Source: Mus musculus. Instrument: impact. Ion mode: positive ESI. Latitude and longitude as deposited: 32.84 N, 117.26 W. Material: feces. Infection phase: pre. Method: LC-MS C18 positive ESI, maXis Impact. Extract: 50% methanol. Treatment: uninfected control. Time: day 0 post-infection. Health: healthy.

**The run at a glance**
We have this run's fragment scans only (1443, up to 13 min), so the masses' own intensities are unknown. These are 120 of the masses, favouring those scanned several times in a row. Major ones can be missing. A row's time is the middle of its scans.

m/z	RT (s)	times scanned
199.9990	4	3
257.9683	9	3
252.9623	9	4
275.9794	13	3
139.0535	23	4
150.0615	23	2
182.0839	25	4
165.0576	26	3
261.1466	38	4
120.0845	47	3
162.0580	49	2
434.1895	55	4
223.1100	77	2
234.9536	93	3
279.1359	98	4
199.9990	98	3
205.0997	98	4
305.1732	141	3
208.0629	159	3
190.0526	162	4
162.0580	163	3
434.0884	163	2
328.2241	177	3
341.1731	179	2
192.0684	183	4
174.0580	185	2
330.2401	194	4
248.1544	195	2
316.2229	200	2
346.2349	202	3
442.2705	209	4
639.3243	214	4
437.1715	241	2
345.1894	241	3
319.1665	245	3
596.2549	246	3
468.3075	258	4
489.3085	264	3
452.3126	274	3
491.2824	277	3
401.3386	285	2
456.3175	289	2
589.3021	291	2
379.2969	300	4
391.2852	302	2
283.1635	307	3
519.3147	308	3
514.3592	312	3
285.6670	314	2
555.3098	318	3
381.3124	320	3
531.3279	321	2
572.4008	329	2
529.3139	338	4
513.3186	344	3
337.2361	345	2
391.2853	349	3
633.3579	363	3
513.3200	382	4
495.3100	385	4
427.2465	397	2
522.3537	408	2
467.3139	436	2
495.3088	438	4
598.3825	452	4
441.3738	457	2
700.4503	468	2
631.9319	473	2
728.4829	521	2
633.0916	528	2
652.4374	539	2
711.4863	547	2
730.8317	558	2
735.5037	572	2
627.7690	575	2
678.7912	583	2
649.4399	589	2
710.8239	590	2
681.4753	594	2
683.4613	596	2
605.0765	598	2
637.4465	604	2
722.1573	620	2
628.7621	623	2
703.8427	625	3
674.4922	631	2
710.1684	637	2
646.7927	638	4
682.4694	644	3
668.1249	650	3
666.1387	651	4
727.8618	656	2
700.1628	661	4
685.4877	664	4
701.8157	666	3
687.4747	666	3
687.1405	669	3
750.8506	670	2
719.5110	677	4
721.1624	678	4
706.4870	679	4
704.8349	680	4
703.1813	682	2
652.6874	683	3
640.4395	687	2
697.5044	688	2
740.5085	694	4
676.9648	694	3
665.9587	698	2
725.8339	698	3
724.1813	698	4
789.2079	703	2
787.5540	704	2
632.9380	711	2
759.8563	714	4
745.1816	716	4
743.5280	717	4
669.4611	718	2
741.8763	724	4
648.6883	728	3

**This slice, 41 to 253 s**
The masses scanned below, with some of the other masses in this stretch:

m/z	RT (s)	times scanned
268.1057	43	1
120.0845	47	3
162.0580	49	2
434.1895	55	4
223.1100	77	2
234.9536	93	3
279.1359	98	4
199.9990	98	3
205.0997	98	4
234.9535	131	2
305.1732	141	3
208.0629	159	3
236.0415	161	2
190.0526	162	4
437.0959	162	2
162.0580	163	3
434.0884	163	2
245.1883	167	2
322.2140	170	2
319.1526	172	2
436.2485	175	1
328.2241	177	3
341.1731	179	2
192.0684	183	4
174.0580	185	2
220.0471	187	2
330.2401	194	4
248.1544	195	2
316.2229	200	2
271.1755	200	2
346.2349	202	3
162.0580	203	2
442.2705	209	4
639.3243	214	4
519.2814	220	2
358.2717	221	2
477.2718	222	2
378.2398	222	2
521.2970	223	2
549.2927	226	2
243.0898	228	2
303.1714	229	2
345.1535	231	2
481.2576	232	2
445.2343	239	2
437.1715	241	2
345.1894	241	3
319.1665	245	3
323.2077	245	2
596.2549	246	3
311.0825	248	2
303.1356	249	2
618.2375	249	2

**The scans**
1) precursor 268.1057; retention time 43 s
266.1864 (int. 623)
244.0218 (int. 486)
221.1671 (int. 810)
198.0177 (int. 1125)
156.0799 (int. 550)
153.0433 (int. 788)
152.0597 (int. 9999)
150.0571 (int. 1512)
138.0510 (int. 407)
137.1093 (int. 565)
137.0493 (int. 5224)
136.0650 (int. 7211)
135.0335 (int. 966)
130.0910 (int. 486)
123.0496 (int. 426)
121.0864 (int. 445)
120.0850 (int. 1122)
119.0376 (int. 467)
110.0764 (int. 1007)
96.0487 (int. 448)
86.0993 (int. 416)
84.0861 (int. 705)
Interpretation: C10H14N5O4+; most likely C10H13N5O4 as [M+H]+. No structure assigned. (p = 0.95).
Annotated peaks: m/z 136.0650 C7H8N2O+•; m/z 137.0493 C7H7NO2+•; m/z 137.1093 C8H13N2+; m/z 150.0571 C8H8NO2+; m/z 152.0597 C7H8N2O2+•
Chance of each structure for C10H13N5O4 [M+H]+: 2'-Deoxyguanosine, N=c1nc(O)c2ncn(C3CC(O)C(CO)O3)c2[nH]1 (20%); Nc1nc(=O)c2ncn(C3OC(CO)CC3O)c2[nH]1 (6%); Oxetanocin G, N=c1nc(O)c2ncn(C3OC(CO)C3CO)c2[nH]1 (4%); not listed (70%)

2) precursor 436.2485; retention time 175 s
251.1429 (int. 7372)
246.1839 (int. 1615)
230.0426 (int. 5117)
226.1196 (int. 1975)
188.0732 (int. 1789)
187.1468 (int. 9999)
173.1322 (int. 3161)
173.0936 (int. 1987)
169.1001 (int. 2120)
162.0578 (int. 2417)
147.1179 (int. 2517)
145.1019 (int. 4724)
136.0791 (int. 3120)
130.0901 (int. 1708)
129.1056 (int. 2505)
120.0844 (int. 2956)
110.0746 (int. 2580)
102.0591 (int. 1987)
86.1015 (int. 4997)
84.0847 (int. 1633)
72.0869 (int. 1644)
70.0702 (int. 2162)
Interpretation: No annotation.

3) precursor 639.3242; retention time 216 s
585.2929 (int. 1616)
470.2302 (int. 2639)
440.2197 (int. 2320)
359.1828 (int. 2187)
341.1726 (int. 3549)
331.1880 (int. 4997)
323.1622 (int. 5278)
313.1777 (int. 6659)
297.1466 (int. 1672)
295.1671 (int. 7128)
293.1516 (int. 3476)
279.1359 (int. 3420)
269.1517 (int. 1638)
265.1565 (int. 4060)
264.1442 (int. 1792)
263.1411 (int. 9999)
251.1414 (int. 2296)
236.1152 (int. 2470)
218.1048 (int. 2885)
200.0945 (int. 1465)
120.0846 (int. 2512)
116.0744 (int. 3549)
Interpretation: Best ion formula, uncertain: C30H47N4O11+. (p = 0.64).
Annotated peaks: m/z 200.0945 C9H14NO4+; m/z 218.1048 C9H16NO5+; m/z 236.1152 C9H18NO6+; m/z 251.1414 C13H19N2O3+; m/z 263.1411 C14H19N2O3+; m/z 265.1565 C14H21N2O3+; m/z 269.1517 C13H21N2O4+; m/z 279.1359 C14H19N2O4+; m/z 293.1516 C15H21N2O4+; m/z 295.1671 C15H23N2O4+; m/z 297.1466 C14H21N2O5+; m/z 313.1777 C15H25N2O5+; m/z 323.1622 C16H23N2O5+; m/z 331.1880 C15H27N2O6+; m/z 341.1726 C16H25N2O6+; m/z 470.2302 C22H34N2O9+•; m/z 585.2929 C27H43N3O11+•
Chance of each structure for C30H46N4O11 [M+H]+: CC(C)CC(NC(=O)C(NCC(=O)C(O)C(O)C(O)CO)C(C)O)C(=O)NC(Cc1ccccc1)C(=O)N1CCCC1C(=O)O (in silico) (14%); not listed (86%)

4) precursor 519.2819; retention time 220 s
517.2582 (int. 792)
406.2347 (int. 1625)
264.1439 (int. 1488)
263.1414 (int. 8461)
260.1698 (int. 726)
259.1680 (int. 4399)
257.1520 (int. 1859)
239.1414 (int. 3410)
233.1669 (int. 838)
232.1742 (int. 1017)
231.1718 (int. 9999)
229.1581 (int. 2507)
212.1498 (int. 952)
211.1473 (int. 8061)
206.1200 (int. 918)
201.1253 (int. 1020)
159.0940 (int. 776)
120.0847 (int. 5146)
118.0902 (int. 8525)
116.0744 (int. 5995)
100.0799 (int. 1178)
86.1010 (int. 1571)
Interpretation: C26H39N4O7+; most likely C26H38N4O7 as [M+H]+. No structure assigned. A better scan would help confirm this. (p = 0.85).
Annotated peaks: m/z 159.0940 C10H11N2+; m/z 201.1253 C9H17N2O3+; m/z 206.1200 C12H16NO2+; m/z 211.1473 C11H19N2O2+; m/z 229.1581 C11H21N2O3+; m/z 231.1718 C11H23N2O3+; m/z 239.1414 C12H19N2O3+; m/z 257.1520 C12H21N2O4+; m/z 259.1680 C12H23N2O4+; m/z 263.1414 C14H19N2O3+

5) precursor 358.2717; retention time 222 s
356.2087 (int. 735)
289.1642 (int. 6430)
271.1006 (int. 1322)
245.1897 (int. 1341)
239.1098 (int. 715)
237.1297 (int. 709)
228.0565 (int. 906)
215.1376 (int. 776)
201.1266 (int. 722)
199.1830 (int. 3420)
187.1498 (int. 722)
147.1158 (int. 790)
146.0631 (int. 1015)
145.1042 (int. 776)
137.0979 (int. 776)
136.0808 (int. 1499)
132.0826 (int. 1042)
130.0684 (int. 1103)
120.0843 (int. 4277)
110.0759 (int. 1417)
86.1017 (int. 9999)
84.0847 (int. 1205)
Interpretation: Ion formula C18H36N3O4+; adduct and structure open. A better scan would help confirm this. Some main peaks are unassigned, so the spectrum may be mixed.

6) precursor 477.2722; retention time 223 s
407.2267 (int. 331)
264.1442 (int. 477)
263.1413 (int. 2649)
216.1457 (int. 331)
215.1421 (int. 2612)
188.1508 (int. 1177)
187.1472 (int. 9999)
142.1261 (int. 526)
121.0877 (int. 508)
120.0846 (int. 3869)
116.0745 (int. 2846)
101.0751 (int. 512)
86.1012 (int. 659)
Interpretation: C24H37N4O6+; most likely C24H36N4O6 as [M+H]+. No structure assigned.

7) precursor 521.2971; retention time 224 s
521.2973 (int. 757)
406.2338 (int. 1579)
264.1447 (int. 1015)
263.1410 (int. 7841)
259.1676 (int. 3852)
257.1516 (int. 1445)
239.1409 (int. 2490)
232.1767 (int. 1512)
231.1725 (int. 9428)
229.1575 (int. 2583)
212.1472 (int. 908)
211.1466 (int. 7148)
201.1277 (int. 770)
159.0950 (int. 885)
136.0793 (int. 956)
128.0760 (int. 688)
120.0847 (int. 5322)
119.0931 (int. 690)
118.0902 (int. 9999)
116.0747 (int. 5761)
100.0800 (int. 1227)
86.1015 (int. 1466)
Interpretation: Best ion formula, uncertain: C26H41N4O7+. (p = 0.51).
Annotated peaks: m/z 211.1466 C11H19N2O2+; m/z 229.1575 C11H21N2O3+; m/z 231.1725 C11H23N2O3+; m/z 239.1409 C12H19N2O3+; m/z 257.1516 C12H21N2O4+; m/z 259.1676 C12H23N2O4+; m/z 263.1410 C14H19N2O3+; m/z 521.2973 C26H41N4O7+ (precursor)

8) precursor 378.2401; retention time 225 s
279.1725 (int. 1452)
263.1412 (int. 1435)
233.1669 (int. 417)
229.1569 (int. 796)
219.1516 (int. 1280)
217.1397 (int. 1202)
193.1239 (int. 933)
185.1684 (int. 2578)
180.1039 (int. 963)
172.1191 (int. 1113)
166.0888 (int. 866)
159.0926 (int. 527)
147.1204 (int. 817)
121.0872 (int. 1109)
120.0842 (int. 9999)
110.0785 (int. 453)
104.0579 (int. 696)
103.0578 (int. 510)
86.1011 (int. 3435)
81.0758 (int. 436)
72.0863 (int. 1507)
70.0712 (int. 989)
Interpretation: Ion formula C20H32N3O4+; adduct and structure open. A better scan would help confirm this. Some main peaks are unassigned, so the spectrum may be mixed.

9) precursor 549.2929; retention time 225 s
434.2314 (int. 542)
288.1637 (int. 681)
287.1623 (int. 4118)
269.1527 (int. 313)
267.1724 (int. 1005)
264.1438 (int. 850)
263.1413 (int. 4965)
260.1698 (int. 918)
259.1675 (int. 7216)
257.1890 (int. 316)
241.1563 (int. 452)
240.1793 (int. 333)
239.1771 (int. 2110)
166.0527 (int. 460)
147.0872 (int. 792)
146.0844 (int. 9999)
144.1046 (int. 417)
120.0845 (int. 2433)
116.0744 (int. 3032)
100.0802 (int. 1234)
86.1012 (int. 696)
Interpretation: Best ion formula, uncertain: C27H41N4O8+. (p = 0.63).
Annotated peaks: m/z 239.1771 C13H23N2O2+; m/z 241.1563 C12H21N2O3+; m/z 259.1675 C12H23N2O4+; m/z 263.1413 C14H19N2O3+; m/z 267.1724 C14H23N2O3+; m/z 287.1623 C13H23N2O5+; m/z 434.2314 C22H32N3O6+

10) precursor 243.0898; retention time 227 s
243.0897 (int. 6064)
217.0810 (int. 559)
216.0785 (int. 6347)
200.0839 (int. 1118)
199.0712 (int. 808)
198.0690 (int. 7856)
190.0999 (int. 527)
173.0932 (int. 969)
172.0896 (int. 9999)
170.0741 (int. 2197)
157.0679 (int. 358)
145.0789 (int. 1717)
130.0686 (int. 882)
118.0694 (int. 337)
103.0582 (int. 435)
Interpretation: [M+H]+ of C12H10N4O2, probably lumichrome, Cc1cc2nc3[nH]c(=O)[nH]c(=O)c3nc2cc1C. (p = 0.89). Likely class: Pteridines and derivatives.
Annotated peaks: m/z 172.0896 C10H10N3+; m/z 198.0690 C11H8N3O+; m/z 200.0839 C11H10N3O+; m/z 216.0785 C11H10N3O2+; m/z 243.0897 C12H11N4O2+ (precursor)
Chance of each structure for C12H10N4O2 [M+H]+: lumichrome, Cc1cc2nc3[nH]c(=O)[nH]c(=O)c3nc2cc1C (89%); not listed (11%)

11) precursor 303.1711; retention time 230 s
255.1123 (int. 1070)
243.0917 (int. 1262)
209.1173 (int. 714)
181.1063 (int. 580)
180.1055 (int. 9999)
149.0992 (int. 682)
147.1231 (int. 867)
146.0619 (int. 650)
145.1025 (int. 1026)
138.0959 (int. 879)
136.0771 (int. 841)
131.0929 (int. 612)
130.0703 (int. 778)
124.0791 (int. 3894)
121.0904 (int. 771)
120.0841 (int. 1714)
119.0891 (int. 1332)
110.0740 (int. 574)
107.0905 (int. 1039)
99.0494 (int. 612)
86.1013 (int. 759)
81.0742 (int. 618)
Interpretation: Best ion formula, uncertain: C17H23N2O3+. Some main peaks are unassigned, so the spectrum may be mixed.

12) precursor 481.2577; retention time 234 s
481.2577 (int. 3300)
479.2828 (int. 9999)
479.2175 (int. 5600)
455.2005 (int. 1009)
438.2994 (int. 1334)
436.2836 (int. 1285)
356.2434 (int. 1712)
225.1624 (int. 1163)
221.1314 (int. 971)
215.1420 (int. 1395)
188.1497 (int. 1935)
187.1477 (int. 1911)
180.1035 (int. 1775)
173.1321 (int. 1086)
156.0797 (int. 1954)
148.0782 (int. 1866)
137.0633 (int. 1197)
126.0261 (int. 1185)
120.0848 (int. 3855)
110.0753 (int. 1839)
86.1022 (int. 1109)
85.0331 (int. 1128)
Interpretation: Best ion formula, uncertain: C21H41N2O8S+. A better scan would help confirm this.

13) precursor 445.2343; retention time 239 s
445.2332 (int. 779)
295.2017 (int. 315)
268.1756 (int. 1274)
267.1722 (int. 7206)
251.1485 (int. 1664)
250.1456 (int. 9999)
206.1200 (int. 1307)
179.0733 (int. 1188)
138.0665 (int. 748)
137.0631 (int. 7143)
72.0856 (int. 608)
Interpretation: C24H33N2O6+; most likely C24H32N2O6 as [M+H]+. No structure assigned. A better scan would help confirm this. (p = 0.71).
Annotated peaks: m/z 206.1200 C12H16NO2+; m/z 250.1456 C14H20NO3+; m/z 267.1722 C14H23N2O3+; m/z 445.2332 C24H33N2O6+ (precursor)
Chance of each structure for C24H32N2O6 [M+H]+: JBIR-94, COc1cc(CCC(=O)NCCCCNC(=O)CCc2ccc(O)c(OC)c2)ccc1O (25%); not listed (75%)

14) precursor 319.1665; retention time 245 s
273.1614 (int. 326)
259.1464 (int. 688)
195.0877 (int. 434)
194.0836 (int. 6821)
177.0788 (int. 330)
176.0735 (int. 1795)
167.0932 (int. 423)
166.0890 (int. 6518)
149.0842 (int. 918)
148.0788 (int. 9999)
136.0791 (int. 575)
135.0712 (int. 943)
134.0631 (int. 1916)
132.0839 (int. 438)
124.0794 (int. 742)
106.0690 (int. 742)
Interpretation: Best ion formula, uncertain: C17H23N2O4+. A better scan would help confirm this. Some main peaks are unassigned, so the spectrum may be mixed.

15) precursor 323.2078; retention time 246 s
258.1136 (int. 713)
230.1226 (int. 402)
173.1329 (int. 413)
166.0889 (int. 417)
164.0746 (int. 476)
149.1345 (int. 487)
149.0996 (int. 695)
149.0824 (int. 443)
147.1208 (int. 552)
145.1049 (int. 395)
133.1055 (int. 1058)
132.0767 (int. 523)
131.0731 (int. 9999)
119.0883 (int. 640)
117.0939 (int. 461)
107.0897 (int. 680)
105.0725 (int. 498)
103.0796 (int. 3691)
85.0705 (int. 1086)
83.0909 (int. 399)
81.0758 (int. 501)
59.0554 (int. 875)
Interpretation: Best ion formula, uncertain: C15H31O7+. This ion alone may not settle the call. Some main peaks are unassigned, so the spectrum may be mixed.

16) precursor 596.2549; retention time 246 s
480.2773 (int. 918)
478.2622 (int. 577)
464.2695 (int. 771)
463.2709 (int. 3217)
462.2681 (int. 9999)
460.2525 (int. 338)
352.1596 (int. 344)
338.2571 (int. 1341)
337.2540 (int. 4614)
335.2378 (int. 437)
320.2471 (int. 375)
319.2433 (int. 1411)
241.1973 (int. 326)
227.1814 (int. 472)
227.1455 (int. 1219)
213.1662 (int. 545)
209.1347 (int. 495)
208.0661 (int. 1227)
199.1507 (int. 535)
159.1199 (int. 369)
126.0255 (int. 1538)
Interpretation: [M+H]+ of C26H45NO10S2; a weak lead is 3-Sulfocholyltaurine, CC(CCC(=O)NCCS(=O)(=O)O)C1CCC2C3C(O)CC4CC(OS(=O)(=O)O)CCC4(C)C3CC(O)C12C or something close to it. (p = 0.53). Likely class: Steroids and steroid derivatives.
Annotated peaks: m/z 199.1507 C15H19+; m/z 208.0661 C7H14NO4S+; m/z 209.1347 C16H17+; m/z 213.1662 C16H21+; m/z 227.1455 C16H19O+; m/z 227.1814 C17H23+; m/z 464.2695 C25H38NO7+
Chance of each structure for C26H45NO10S2 [M+H]+: 3-Sulfocholyltaurine, CC(CCC(=O)NCCS(=O)(=O)O)C1CCC2C3C(O)CC4CC(OS(=O)(=O)O)CCC4(C)C3CC(O)C12C (40%); CC(CCC(=O)NCCS(=O)(=O)O)C1CCC2C3C(OS(=O)(=O)O)CC4CC(O)CCC4(C)C3CC(O)C12C (13%); CC(CCC(=O)NCCS(=O)(=O)O)C1CCC2C3C(OS(=O)(=O)O)C(O)C4CC(O)CCC4(C)C3CCC12C (6%); not listed (41%)

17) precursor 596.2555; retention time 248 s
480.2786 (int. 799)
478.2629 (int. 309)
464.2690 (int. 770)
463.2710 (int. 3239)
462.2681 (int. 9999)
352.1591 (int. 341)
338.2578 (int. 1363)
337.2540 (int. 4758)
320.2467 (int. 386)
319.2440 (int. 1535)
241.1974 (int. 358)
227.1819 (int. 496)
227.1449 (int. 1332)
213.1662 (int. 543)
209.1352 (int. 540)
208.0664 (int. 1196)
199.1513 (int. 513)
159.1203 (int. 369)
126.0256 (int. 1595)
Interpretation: [M+H]+ of C26H45NO10S2; a weak lead is 3-Sulfocholyltaurine, CC(CCC(=O)NCCS(=O)(=O)O)C1CCC2C3C(O)CC4CC(OS(=O)(=O)O)CCC4(C)C3CC(O)C12C or something close to it. (p = 0.53). Likely class: Steroids and steroid derivatives.
Annotated peaks: m/z 199.1513 C15H19+; m/z 208.0664 C7H14NO4S+; m/z 209.1352 C16H17+; m/z 213.1662 C16H21+; m/z 227.1449 C16H19O+; m/z 227.1819 C17H23+; m/z 319.2440 C24H31+; m/z 464.2690 C25H38NO7+
Chance of each structure for C26H45NO10S2 [M+H]+: 3-Sulfocholyltaurine, CC(CCC(=O)NCCS(=O)(=O)O)C1CCC2C3C(O)CC4CC(OS(=O)(=O)O)CCC4(C)C3CC(O)C12C (40%); CC(CCC(=O)NCCS(=O)(=O)O)C1CCC2C3C(OS(=O)(=O)O)CC4CC(O)CCC4(C)C3CC(O)C12C (13%); CC(CCC(=O)NCCS(=O)(=O)O)C1CCC2C3C(OS(=O)(=O)O)C(O)C4CC(O)CCC4(C)C3CCC12C (6%); not listed (41%)

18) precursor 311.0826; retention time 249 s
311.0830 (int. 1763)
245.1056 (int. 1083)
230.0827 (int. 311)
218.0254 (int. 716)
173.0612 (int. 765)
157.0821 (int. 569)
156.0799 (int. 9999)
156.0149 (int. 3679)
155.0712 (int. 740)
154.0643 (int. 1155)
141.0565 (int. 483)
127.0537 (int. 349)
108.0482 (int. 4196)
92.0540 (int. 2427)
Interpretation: [M+H]+ of C12H14N4O4S, probably Sulfadimethoxine, COc1cc(NS(=O)(=O)c2ccc(N)cc2)nc(OC)n1. (p = 0.79). Likely class: Benzene and substituted derivatives.
Annotated peaks: m/z 92.0540 C3H10NS+; m/z 108.0482 C3H10NOS+; m/z 141.0565 C7H9O3+; m/z 154.0643 C8H10O3+•; m/z 155.0712 C8H11O3+; m/z 218.0254 C6H8N3O4S+; m/z 245.1056 C12H13N4O2+; m/z 311.0830 C12H15N4O4S+ (precursor)
Chance of each structure for C12H14N4O4S [M+H]+: Sulfadimethoxine, COc1cc(NS(=O)(=O)c2ccc(N)cc2)nc(OC)n1 (79%); sulphamoprine, COc1cc(OC)nc(NS(=O)(=O)c2ccc(N)cc2)n1 (9%); Sulfadoxine, COc1ncnc(NS(=O)(=O)c2ccc(N)cc2)c1OC (5%); not listed (7%)

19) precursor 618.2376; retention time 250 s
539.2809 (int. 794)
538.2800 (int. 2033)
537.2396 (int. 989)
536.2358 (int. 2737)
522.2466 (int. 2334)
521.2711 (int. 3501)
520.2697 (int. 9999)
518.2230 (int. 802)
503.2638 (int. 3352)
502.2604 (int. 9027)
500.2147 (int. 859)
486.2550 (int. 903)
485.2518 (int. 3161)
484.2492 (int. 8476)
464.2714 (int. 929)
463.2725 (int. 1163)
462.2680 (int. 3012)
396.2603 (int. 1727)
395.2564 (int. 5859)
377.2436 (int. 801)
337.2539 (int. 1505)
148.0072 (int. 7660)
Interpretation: Elutes with scan 16, and the two masses fit one molecule, C26H45NO10S2, as [M+H]+ there and [M+Na]+ here. That would make the ion C26H45NNaO10S2+.
Annotated peaks: m/z 148.0072 C4H6NO3S+; m/z 337.2539 C22H34NaO+; m/z 462.2680 C24H41NNaO4S+; m/z 538.2800 C26H43NaO10+•
Chance of each structure for C26H45NO10S2 [M+Na]+: 3-Sulfocholyltaurine, CC(CCC(=O)NCCS(=O)(=O)O)C1CCC2C3C(O)CC4CC(OS(=O)(=O)O)CCC4(C)C3CC(O)C12C (20%); not listed (80%)

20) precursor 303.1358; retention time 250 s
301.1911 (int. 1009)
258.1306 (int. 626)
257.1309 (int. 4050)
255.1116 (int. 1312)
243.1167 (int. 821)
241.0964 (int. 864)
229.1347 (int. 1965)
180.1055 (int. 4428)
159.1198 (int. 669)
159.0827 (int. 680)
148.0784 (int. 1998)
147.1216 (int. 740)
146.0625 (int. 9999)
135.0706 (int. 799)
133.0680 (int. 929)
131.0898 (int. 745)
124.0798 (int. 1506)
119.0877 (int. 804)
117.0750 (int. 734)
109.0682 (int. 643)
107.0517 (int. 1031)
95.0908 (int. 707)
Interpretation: C16H19N2O4+; most likely C16H18N2O4 as [M+H]+. No structure assigned. A better scan would help confirm this. (p = 0.87).
Annotated peaks: m/z 119.0877 C9H11+; m/z 146.0625 C9H8NO+; m/z 159.0827 C11H11O+; m/z 243.1167 C14H15N2O2+; m/z 257.1309 C15H17N2O2+

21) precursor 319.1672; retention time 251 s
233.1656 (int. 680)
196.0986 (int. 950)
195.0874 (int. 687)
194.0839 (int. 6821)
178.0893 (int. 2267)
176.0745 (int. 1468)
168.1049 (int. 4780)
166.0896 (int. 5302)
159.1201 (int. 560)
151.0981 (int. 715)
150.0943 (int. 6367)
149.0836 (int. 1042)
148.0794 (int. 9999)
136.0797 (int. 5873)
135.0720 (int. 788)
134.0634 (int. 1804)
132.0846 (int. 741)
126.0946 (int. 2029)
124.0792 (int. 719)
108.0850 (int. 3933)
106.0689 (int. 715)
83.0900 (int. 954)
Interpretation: Best ion formula, uncertain: C17H23N2O4+. A better scan would help confirm this. Some main peaks are unassigned, so the spectrum may be mixed.

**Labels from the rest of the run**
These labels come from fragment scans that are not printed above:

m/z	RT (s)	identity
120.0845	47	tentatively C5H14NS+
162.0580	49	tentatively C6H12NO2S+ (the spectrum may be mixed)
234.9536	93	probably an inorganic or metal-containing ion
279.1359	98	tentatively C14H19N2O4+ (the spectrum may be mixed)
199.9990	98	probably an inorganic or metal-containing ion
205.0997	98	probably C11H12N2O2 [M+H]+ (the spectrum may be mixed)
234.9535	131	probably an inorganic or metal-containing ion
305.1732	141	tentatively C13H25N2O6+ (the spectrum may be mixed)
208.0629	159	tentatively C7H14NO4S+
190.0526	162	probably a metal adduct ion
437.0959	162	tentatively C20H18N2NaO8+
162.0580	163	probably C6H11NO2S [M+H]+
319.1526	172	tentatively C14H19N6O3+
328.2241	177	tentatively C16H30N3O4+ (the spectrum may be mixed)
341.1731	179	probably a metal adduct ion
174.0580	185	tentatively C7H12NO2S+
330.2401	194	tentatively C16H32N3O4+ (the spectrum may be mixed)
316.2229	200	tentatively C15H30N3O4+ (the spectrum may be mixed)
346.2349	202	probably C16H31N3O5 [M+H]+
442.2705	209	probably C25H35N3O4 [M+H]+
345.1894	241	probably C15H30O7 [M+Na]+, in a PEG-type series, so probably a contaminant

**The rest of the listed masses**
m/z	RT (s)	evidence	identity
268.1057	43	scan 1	probably C10H13N5O4 [M+H]+
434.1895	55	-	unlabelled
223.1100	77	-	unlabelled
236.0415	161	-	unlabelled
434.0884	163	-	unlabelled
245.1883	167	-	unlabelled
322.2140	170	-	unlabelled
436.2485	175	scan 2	unlabelled
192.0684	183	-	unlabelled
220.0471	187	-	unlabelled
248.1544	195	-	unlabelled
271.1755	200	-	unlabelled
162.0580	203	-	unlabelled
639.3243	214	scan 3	tentatively C30H47N4O11+
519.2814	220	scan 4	probably C26H38N4O7 [M+H]+
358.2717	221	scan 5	probably C18H36N3O4+ (the spectrum may be mixed)
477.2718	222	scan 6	probably C24H36N4O6 [M+H]+
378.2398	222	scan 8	probably C20H32N3O4+ (the spectrum may be mixed)
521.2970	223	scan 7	tentatively C26H41N4O7+
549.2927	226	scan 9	tentatively C27H41N4O8+
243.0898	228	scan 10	likely lumichrome, C12H10N4O2 [M+H]+
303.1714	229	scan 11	tentatively C17H23N2O3+ (the spectrum may be mixed)
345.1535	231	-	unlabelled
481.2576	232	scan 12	tentatively C21H41N2O8S+
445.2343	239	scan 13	probably C24H32N2O6 [M+H]+
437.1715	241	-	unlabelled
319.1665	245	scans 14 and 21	tentatively C17H23N2O4+ (the spectrum may be mixed)
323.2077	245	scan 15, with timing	probably [M+H]+ of the molecule that gives 345.1894 (C15H30O7), in a PEG-type series, so probably a contaminant
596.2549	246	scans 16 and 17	tentatively 3-Sulfocholyltaurine or an isomer, C26H45NO10S2 [M+H]+
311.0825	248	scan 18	likely Sulfadimethoxine, C12H14N4O4S [M+H]+, often an added standard
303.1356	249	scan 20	probably C16H18N2O4 [M+H]+
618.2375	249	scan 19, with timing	probably [M+Na]+ of the molecule that gives 596.2549 (tentatively 3-Sulfocholyltaurine or an isomer)

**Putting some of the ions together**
- At 241 s, 2 masses probably come from one molecule, C15H30O7, in a PEG-type series, so probably a contaminant: 345.1894 [M+Na]+ and 323.2077 [M+H]+.
- At 246 s, 2 masses probably come from one molecule, tentatively 3-Sulfocholyltaurine or an isomer (C26H45NO10S2): 596.2549 [M+H]+ and 618.2375 [M+Na]+.